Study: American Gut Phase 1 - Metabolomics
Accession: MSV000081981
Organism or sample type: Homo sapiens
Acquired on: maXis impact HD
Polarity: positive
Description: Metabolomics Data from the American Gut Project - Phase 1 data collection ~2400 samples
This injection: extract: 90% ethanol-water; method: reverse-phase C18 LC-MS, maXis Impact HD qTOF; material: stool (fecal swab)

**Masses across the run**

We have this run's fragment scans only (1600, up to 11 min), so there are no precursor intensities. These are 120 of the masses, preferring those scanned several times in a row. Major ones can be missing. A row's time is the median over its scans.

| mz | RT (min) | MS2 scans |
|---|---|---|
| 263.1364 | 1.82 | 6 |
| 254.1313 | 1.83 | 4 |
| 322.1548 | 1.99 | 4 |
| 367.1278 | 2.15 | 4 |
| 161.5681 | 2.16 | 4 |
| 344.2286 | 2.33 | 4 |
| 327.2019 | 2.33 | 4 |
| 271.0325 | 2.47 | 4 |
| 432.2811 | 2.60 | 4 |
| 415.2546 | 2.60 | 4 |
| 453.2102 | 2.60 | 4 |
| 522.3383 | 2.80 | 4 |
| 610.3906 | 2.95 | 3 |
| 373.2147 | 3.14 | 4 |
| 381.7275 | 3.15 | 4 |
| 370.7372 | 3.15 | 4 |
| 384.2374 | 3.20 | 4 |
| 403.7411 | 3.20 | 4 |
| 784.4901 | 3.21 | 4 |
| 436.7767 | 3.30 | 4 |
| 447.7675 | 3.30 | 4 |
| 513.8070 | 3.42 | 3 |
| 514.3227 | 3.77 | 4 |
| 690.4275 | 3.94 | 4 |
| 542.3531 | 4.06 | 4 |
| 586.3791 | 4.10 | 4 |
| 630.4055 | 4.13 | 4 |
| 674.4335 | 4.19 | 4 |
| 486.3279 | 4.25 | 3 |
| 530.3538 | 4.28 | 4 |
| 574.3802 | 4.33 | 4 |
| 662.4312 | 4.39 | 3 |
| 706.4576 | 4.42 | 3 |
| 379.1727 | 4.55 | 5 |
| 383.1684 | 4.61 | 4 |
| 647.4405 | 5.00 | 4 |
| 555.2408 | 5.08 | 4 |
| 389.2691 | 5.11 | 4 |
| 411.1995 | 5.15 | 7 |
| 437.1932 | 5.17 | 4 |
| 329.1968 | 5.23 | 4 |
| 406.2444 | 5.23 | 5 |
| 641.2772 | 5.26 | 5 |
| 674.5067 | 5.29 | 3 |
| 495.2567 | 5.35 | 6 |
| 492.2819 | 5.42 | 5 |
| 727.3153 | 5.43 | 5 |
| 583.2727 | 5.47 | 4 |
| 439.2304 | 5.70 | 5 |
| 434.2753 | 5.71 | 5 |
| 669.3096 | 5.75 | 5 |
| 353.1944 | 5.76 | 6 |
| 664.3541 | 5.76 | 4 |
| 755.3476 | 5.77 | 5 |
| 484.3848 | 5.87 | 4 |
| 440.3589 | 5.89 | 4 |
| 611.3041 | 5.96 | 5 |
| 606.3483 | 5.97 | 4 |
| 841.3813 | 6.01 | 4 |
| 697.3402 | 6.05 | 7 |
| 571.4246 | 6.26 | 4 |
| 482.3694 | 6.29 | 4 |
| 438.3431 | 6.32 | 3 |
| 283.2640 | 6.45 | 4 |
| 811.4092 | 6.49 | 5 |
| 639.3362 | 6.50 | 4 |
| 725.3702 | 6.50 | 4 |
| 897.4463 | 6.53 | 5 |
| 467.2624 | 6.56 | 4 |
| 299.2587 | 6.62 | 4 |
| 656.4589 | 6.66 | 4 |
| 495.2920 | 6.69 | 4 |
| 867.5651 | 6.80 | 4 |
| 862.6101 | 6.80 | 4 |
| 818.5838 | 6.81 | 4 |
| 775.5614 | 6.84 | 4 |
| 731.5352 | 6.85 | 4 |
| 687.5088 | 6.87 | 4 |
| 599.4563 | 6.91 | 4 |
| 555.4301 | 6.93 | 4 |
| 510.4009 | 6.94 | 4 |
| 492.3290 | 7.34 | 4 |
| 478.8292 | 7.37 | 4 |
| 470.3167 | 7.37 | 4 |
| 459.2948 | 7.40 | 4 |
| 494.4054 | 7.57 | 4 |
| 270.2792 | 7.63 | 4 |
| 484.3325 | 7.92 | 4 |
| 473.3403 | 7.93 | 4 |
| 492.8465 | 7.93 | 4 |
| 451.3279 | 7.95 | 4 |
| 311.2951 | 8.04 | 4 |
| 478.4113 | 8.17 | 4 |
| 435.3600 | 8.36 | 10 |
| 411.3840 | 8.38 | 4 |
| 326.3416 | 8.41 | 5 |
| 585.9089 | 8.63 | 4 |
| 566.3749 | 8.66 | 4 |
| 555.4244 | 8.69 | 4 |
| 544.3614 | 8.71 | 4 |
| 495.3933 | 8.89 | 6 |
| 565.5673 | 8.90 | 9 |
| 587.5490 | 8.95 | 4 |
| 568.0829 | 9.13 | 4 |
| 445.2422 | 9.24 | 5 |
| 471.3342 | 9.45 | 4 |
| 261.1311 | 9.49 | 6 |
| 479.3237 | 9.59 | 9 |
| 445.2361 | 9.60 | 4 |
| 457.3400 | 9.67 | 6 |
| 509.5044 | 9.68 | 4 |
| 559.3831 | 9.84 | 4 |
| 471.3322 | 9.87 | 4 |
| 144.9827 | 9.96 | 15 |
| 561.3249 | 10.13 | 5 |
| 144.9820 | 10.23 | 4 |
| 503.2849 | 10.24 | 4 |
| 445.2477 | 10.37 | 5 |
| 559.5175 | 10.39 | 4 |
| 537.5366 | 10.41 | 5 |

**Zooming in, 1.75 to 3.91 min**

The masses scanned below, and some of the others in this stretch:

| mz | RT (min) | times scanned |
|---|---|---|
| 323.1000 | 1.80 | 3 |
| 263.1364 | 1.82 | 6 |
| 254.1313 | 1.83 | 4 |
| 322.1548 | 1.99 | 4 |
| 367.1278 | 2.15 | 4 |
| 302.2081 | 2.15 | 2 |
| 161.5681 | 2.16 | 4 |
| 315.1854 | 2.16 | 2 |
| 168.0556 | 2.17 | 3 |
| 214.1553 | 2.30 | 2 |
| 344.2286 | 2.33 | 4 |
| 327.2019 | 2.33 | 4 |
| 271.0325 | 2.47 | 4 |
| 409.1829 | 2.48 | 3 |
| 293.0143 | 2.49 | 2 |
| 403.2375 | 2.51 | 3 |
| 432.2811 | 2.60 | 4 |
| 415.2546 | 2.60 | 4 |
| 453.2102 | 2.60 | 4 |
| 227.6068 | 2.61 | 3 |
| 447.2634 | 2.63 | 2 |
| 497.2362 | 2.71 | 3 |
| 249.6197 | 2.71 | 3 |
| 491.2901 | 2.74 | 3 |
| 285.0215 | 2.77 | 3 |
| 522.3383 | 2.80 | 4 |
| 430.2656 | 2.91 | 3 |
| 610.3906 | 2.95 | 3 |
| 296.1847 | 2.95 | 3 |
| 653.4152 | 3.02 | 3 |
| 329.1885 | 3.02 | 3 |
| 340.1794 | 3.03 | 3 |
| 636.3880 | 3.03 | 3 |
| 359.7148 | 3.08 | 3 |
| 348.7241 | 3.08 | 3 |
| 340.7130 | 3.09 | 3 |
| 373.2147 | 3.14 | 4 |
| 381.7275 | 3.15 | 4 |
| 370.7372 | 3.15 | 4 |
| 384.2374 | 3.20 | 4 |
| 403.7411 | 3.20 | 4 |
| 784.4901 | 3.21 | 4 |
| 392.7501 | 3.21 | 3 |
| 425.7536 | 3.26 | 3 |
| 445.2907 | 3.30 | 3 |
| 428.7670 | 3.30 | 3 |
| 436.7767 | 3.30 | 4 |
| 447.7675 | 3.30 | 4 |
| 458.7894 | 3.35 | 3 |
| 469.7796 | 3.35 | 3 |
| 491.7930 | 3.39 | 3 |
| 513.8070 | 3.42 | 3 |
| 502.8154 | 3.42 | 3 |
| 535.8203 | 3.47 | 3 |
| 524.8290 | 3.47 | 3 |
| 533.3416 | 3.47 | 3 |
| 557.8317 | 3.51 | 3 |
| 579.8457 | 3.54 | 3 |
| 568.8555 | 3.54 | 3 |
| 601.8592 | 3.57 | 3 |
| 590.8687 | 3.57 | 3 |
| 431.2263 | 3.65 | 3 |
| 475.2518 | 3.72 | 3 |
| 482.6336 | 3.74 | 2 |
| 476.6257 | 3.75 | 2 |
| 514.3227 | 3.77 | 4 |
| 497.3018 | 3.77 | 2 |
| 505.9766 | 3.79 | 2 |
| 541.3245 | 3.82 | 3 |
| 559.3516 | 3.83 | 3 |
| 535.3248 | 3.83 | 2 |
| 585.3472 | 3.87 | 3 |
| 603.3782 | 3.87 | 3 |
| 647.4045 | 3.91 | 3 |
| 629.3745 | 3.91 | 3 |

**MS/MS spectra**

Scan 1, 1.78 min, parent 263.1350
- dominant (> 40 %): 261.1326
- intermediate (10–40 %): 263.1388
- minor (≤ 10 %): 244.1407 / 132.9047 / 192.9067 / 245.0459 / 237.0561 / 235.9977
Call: Ion formula probably C12H20N2NaO3+. Another ion of the same compound would help confirm this.

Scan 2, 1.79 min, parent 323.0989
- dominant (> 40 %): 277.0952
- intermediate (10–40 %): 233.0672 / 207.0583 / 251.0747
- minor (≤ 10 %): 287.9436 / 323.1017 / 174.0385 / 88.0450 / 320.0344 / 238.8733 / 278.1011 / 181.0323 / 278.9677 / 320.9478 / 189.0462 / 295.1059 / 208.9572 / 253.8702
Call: Reads as metal adduct ion.

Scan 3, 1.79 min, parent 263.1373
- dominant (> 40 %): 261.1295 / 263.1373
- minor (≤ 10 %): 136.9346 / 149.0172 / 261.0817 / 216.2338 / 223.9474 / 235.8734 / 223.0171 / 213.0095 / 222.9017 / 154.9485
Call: Ion formula probably C12H20N2NaO3+. Another ion of the same compound would help confirm this.

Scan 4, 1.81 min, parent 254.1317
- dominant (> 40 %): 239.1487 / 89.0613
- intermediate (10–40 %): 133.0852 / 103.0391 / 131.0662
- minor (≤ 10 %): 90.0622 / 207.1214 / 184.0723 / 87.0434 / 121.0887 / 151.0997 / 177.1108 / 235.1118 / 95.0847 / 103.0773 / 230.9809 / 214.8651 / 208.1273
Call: No formula scored well. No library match.

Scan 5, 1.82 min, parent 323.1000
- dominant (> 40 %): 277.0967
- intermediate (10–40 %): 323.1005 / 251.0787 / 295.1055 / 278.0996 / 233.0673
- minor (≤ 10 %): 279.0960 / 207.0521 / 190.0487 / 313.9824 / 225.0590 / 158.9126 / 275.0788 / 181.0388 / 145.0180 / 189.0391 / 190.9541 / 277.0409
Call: Ion formula probably C11H20N2O7P+. This scan alone may not settle the call.

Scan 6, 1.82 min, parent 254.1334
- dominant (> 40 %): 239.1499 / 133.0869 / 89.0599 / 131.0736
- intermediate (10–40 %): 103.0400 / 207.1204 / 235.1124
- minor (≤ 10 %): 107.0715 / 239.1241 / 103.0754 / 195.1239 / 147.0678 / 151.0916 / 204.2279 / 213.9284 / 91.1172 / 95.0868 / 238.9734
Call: Fragments with one fitting formula: 89.0599 C4H9O2+. No formula scored well. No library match.

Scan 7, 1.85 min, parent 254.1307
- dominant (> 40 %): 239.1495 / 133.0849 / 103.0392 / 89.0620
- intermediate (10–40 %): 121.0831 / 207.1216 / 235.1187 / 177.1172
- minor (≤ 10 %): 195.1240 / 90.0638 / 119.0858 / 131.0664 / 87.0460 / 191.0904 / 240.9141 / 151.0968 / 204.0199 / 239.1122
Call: Fragments with one fitting formula: 119.0858 C9H11+. No formula scored well. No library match.

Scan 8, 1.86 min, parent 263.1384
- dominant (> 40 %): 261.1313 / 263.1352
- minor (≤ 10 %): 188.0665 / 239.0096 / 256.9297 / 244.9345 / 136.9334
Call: Ion formula probably C14H19N2O3+. Another ion of the same compound would help confirm this.

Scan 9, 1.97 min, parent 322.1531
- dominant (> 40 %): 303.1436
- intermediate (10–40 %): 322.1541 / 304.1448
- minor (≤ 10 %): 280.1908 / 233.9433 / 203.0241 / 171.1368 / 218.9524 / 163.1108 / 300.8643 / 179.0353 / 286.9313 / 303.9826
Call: Ion formula probably C19H20N3O2+. This scan alone may not settle the call.

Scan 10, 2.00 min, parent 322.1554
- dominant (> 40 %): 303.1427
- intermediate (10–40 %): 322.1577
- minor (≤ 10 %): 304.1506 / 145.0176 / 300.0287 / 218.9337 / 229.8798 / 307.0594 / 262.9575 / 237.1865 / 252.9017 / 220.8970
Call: Ion formula probably C19H20N3O2+. This scan alone may not settle the call.

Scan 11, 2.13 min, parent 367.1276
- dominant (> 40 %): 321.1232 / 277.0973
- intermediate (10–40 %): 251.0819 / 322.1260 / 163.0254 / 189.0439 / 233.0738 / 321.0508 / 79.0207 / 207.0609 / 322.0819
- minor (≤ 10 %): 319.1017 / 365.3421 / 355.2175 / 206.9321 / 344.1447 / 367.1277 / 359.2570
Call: Ion formula probably C18H18F3N2O3+. This scan alone may not settle the call.

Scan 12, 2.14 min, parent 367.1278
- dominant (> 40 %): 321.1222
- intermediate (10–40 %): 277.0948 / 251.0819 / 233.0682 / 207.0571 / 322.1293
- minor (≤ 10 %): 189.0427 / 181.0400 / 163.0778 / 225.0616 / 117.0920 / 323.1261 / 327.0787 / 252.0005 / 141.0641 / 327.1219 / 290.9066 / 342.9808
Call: Likely formula C18H17F3N2O3 ([M+H]+, ion C18H18F3N2O3+). This scan alone may not settle the call.
Peak formulas, by exact mass:
- m/z 225.0616 C11H8F3N2+
- m/z 277.0948 C15H12F3N2+
- m/z 321.1222 C17H16F3N2O+
- m/z 322.1293 C17H17F3N2O+•
Chance of each structure for C18H17F3N2O3 [M+H]+:
- Ridogrel, O=C(O)CCCCON=C(c1cccnc1)c1cccc(C(F)(F)F)c1 (0.25)
- other (0.75)

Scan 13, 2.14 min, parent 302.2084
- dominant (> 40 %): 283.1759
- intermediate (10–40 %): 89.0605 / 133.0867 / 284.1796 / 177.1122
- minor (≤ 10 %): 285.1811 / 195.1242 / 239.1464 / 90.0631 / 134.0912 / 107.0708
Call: Ion formula probably C14H28N3O4+. This scan alone may not settle the call. Much of the strong signal is not assigned to this ion.

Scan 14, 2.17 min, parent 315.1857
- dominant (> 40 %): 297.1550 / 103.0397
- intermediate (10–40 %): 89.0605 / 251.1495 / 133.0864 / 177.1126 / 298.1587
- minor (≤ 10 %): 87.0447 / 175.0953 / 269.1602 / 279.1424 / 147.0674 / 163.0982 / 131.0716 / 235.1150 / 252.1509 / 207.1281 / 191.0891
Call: Likely magnesium adduct ion: MgC15H31O3S+.

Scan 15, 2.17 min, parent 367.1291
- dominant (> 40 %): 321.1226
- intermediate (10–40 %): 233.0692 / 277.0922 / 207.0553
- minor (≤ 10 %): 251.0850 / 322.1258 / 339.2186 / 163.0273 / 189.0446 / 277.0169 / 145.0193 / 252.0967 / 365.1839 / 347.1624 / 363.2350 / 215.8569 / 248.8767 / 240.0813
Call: Ion formula probably C20H19N2O5+. This scan alone may not settle the call.
Peak formulas, by exact mass:
- m/z 207.0553 C13H7N2O+
- m/z 233.0692 C15H9N2O+
- m/z 240.0813 C18H10N+
- m/z 277.0922 C14H15NO5+•
- m/z 321.1226 C19H17N2O3+

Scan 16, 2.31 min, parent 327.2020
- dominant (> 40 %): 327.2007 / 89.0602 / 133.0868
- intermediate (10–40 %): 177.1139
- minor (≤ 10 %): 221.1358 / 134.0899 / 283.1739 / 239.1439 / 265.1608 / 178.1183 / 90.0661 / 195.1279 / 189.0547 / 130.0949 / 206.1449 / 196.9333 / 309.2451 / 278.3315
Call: Composition C14H31O8+; not identified further. This scan alone may not settle the call.

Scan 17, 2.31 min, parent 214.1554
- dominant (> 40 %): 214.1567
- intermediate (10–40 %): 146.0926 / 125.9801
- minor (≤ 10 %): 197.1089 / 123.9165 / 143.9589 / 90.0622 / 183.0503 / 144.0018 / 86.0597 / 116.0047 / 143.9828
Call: Neutral losses: C5H8 to 146.0926. Fragments with one fitting formula: 86.0597 C4H8NO+. No formula scored well. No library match.

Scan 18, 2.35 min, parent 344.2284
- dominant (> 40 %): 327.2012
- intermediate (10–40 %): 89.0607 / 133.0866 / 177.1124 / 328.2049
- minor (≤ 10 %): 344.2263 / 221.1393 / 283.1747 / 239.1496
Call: heptaethylene glycol, OCCOCCOCCOCCOCCOCCOCCO; C14H30O8, [M+NH4]+. No standard was run. Likely class: Organooxygen compounds.
Peak formulas, by exact mass:
- m/z 177.1124 C8H17O4+
- m/z 327.2012 C14H31O8+
- m/z 344.2263 precursor
Chance of each structure for C14H30O8 [M+NH4]+:
- heptaethylene glycol, OCCOCCOCCOCCOCCOCCOCCO (0.97)
- other (0.03)

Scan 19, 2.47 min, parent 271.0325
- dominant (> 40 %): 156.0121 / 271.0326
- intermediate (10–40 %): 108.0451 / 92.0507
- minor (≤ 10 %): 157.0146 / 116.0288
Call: Level 2: sulfamethizole | C9H10N4O2S2 | [M+H]+ | c1cc(S(=O)(=O)Nc2nnc(C)s2)ccc1N.
Peak formulas, by exact mass:
- m/z 108.0451 C6H6NO+
- m/z 271.0326 precursor

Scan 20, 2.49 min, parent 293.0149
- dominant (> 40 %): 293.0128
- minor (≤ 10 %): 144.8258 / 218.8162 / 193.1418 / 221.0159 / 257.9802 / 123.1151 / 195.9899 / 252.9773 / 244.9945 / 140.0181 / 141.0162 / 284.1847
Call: Elutes with scan 19, and together they fit one molecule, C9H10N4O2S2, as [M+H]+ there and [M+Na]+ here. That would make the ion C9H10N4NaO2S2+.

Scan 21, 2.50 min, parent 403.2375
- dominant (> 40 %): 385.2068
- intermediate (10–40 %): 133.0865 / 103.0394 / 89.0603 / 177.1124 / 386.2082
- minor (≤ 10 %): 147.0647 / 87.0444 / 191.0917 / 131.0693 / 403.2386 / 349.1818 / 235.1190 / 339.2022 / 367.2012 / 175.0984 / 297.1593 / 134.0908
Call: Likely magnesium adduct ion: MgC14H36N4O6Na+.

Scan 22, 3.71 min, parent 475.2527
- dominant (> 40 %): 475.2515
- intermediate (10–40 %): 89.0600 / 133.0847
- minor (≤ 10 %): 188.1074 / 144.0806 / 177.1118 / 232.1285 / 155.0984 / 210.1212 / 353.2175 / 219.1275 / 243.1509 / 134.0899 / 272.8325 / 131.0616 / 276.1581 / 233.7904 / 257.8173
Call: Ion formula probably C21H40NaO10+. Another ion of the same compound would help confirm this.

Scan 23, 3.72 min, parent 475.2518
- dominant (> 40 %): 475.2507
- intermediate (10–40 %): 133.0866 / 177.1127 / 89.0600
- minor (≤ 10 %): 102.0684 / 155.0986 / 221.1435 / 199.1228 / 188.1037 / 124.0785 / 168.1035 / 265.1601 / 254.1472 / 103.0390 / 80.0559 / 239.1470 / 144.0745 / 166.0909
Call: Likely formula C21H40O10 ([M+Na]+, ion C21H40NaO10+). Another ion of the same compound would help confirm this.
Peak formulas, by exact mass:
- m/z 89.0600 C4H9O2+
- m/z 103.0390 C4H7O3+
- m/z 177.1127 C8H17O4+
- m/z 239.1470 C10H23O6+
- m/z 475.2507 precursor

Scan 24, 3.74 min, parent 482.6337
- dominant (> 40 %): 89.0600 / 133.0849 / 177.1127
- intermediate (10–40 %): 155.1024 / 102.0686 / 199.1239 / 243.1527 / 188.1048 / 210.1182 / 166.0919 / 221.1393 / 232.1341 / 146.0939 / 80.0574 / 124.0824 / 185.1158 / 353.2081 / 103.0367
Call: Fragments with one fitting formula: 89.0600 C4H9O2+. No formula scored well. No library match.

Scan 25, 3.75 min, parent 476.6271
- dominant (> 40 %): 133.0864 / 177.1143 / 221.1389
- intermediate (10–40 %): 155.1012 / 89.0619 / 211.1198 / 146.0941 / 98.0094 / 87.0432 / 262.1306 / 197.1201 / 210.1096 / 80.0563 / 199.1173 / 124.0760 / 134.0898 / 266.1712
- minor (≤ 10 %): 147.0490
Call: Fragments with one fitting formula: 124.0760 C7H10NO+, 87.0432 C4H7O2+. No formula scored well. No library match.

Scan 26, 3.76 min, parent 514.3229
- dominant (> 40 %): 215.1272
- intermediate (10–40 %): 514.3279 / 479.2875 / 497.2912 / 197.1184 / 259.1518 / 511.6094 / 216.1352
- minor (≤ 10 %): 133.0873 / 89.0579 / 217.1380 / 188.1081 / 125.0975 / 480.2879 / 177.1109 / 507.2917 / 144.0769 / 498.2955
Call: Likely formula C23H44O11 ([M+NH4]+, ion C23H48NO11+). This scan alone may not settle the call.
Peak formulas, by exact mass:
- m/z 177.1109 C8H17O4+
- m/z 197.1184 C14H15N+•
- m/z 215.1272 C11H19O4+
Chance of each structure for C23H44O11 [M+NH4]+:
- O=C(O)CCCCCCCC(=O)OCCOCCOCCOCCOCCOCCOCCO (in silico) (0.15)
- other (0.85)

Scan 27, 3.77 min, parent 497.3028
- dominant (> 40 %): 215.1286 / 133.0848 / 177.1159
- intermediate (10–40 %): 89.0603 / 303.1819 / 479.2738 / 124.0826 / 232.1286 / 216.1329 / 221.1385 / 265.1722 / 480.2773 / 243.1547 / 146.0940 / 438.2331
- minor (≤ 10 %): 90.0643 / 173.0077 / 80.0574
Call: Neutral losses: NH3 to 480.2773. Fragments with one fitting formula: 89.0603 C4H9O2+. No formula scored well. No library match.

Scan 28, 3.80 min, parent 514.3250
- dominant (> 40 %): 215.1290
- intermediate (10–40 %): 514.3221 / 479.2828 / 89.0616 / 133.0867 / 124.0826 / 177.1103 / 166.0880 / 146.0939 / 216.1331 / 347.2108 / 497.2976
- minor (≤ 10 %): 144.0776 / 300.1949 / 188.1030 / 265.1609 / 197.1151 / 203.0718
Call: Composition C23H48NO11+; not identified further. This scan alone may not settle the call.
Peak formulas, by exact mass:
- m/z 215.1290 C14H17NO+•
- m/z 479.2828 C23H43O10+
- m/z 497.2976 C23H45O11+
- m/z 514.3221 precursor

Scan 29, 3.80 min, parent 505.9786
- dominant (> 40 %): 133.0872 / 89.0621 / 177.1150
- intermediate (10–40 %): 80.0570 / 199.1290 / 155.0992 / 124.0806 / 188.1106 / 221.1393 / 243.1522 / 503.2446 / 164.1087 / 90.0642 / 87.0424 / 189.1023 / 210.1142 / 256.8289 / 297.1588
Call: No formula scored well. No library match.

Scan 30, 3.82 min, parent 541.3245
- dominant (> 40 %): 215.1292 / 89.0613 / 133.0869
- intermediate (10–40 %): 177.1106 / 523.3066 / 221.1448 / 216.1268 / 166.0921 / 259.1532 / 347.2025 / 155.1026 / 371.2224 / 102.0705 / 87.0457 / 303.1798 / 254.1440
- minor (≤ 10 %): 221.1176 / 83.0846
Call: Ion formula probably C25H49O12+. This scan alone may not settle the call.

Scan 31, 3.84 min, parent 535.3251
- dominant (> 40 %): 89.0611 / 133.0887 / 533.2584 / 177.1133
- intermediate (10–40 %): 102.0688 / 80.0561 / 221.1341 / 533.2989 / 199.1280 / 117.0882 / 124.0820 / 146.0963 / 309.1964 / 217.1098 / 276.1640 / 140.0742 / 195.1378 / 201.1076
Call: Ion formula probably C30H47O8+. This scan alone may not settle the call. Much of the strong signal is not assigned to this ion.

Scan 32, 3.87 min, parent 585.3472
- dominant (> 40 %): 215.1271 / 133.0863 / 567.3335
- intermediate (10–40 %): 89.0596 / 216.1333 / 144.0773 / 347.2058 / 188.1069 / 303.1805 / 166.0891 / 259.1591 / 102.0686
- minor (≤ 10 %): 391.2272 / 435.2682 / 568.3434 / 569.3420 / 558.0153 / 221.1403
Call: Likely formula C27H52O13 ([M+H]+, ion C27H53O13+).
Peak formulas, by exact mass:
- m/z 89.0596 C4H9O2+
- m/z 215.1271 C11H19O4+
- m/z 303.1805 C15H27O6+
- m/z 347.2058 C17H31O7+
- m/z 567.3335 C27H51O12+
Chance of each structure for C27H52O13 [M+H]+:
- O=C(O)CCCCCCCC(=O)OCCOCCOCCOCCOCCOCCOCCOCCOCCO (in silico) (0.17)
- O=C(CCCCCCCC(=O)OCCOCCOCCOCCOCCO)OCCOCCOCCOCCO (in silico) (0.04)
- other (0.79)

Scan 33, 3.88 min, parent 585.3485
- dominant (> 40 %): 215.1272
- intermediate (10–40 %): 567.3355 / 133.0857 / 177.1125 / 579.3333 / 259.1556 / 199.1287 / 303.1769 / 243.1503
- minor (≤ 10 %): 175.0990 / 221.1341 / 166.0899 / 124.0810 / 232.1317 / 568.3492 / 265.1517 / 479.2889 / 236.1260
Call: Likely formula C27H52O13 ([M+H]+, ion C27H53O13+). This scan alone may not settle the call.
Peak formulas, by exact mass:
- m/z 177.1125 C8H17O4+
- m/z 215.1272 C11H19O4+
- m/z 567.3355 C27H51O12+
Chance of each structure for C27H52O13 [M+H]+:
- O=C(O)CCCCCCCC(=O)OCCOCCOCCOCCOCCOCCOCCOCCOCCO (in silico) (0.07)
- C#CCOCCOCCOCCOCCOCCOCCOCCOCCOCCOCCOCCOCCO (0.05)
- other (0.88)

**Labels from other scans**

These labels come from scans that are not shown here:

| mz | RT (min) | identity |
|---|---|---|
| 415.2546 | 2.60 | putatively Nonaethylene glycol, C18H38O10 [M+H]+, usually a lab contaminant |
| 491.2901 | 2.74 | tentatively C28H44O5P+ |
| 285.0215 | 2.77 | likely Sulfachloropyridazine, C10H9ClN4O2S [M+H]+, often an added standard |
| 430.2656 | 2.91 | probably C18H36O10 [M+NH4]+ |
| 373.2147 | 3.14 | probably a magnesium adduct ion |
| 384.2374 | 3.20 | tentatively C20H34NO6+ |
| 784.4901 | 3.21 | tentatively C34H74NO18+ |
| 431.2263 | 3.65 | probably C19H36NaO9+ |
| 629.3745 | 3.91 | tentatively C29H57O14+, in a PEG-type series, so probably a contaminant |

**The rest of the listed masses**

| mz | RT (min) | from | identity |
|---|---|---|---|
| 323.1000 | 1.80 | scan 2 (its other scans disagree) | probably a metal adduct ion |
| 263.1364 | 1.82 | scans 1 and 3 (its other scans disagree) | tentatively C12H20N2NaO3+ |
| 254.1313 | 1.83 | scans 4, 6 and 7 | unlabelled |
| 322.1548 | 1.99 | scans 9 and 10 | tentatively C19H20N3O2+ |
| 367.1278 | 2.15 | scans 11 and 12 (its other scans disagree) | probably C18H17F3N2O3 [M+H]+ |
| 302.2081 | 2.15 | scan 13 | tentatively C14H28N3O4+ (the spectrum may be mixed) |
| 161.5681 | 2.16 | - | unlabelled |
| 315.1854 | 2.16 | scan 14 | probably a magnesium adduct ion |
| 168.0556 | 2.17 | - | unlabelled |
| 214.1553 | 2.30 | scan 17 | unlabelled |
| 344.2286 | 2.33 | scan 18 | heptaethylene glycol, C14H30O8 [M+NH4]+, usually a lab contaminant |
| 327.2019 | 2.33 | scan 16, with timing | probably [M+H]+ of the molecule that gives 344.2286 (heptaethylene glycol), usually a lab contaminant |
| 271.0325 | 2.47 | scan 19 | putatively sulfamethizole, C9H10N4O2S2 [M+H]+, often an added standard |
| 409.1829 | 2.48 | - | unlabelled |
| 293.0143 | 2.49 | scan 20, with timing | probably [M+Na]+ of the molecule that gives 271.0325 (putatively sulfamethizole), often an added standard |
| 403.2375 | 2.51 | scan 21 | probably a magnesium adduct ion |
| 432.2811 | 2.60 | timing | probably [M+NH4]+ of the molecule that gives 415.2546 (putatively Nonaethylene glycol), usually a lab contaminant |
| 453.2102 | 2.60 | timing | probably [M+K]+ of the molecule that gives 415.2546 (putatively Nonaethylene glycol), usually a lab contaminant |
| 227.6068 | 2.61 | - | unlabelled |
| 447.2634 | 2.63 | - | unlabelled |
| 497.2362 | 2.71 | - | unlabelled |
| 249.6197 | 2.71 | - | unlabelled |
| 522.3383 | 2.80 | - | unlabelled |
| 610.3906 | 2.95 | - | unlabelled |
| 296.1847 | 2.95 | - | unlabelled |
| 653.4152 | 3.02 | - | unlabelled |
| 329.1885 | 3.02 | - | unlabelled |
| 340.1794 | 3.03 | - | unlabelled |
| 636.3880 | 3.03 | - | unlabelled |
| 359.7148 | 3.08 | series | likely an ethoxylated polymer, one of a series with steps of C2H4O |
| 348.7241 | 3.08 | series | likely an ethoxylated polymer, one of a series with steps of C2H4O |
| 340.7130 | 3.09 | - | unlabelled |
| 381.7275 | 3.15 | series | likely an ethoxylated polymer, one of a series with steps of C2H4O |
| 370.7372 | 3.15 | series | likely an ethoxylated polymer, one of a series with steps of C2H4O |
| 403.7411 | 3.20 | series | likely an ethoxylated polymer, one of a series with steps of C2H4O |
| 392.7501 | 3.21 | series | likely an ethoxylated polymer, one of a series with steps of C2H4O |
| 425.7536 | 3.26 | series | likely an ethoxylated polymer, one of a series with steps of C2H4O |
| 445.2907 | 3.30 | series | likely an ethoxylated polymer, one of a series with steps of C2H4O |
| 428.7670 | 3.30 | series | likely an ethoxylated polymer, one of a series with steps of C2H4O |
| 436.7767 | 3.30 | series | likely an ethoxylated polymer, one of a series with steps of C2H4O |
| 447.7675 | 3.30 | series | likely an ethoxylated polymer, one of a series with steps of C2H4O |
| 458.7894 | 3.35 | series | likely an ethoxylated polymer, one of a series with steps of C2H4O |
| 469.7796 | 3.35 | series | likely an ethoxylated polymer, one of a series with steps of C2H4O |
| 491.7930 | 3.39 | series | likely an ethoxylated polymer, one of a series with steps of C2H4O |
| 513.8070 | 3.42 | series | likely an ethoxylated polymer, one of a series with steps of C2H4O |
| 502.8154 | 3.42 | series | likely an ethoxylated polymer, one of a series with steps of C2H4O |
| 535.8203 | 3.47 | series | likely an ethoxylated polymer, one of a series with steps of C2H4O |
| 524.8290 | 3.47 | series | likely an ethoxylated polymer, one of a series with steps of C2H4O |
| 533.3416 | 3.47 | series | likely an ethoxylated polymer, one of a series with steps of C2H4O |
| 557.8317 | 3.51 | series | likely an ethoxylated polymer, one of a series with steps of C2H4O |
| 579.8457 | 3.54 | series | likely an ethoxylated polymer, one of a series with steps of C2H4O |
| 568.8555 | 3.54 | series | likely an ethoxylated polymer, one of a series with steps of C2H4O |
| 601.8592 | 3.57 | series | likely an ethoxylated polymer, one of a series with steps of C2H4O |
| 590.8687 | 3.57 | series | likely an ethoxylated polymer, one of a series with steps of C2H4O |
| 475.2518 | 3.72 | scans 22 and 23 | probably C21H40O10 [M+Na]+ |
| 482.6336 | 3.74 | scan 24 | unlabelled |
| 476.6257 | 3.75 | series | likely an ethoxylated polymer, one of a series with steps of C2H4O |
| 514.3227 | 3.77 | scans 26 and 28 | probably C23H44O11 [M+NH4]+ |
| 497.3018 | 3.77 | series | likely an ethoxylated polymer, one of a series with steps of C2H4O |
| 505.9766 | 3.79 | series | likely an ethoxylated polymer, one of a series with steps of C2H4O |
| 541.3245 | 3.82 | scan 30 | tentatively C25H49O12+, in a PEG-type series, so probably a contaminant |
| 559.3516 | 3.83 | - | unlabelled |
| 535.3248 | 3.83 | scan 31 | tentatively C30H47O8+ (the spectrum may be mixed), in a PEG-type series, so probably a contaminant |
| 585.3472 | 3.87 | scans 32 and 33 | probably C27H52O13 [M+H]+, in a PEG-type series, so probably a contaminant |
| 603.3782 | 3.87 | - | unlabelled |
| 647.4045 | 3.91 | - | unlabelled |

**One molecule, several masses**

- At 2.33 min, 2 masses probably come from one molecule, heptaethylene glycol (C14H30O8), usually a lab contaminant: 344.2286 [M+NH4]+ and 327.2019 [M+H]+.
- At 2.47 min, 2 masses probably come from one molecule, putatively sulfamethizole (C9H10N4O2S2), often an added standard: 271.0325 [M+H]+ and 293.0143 [M+Na]+.
- At 2.60 min, 3 masses probably come from one molecule, putatively Nonaethylene glycol (C18H38O10), usually a lab contaminant: 415.2546 [M+H]+, 432.2811 [M+NH4]+ and 453.2102 [M+K]+.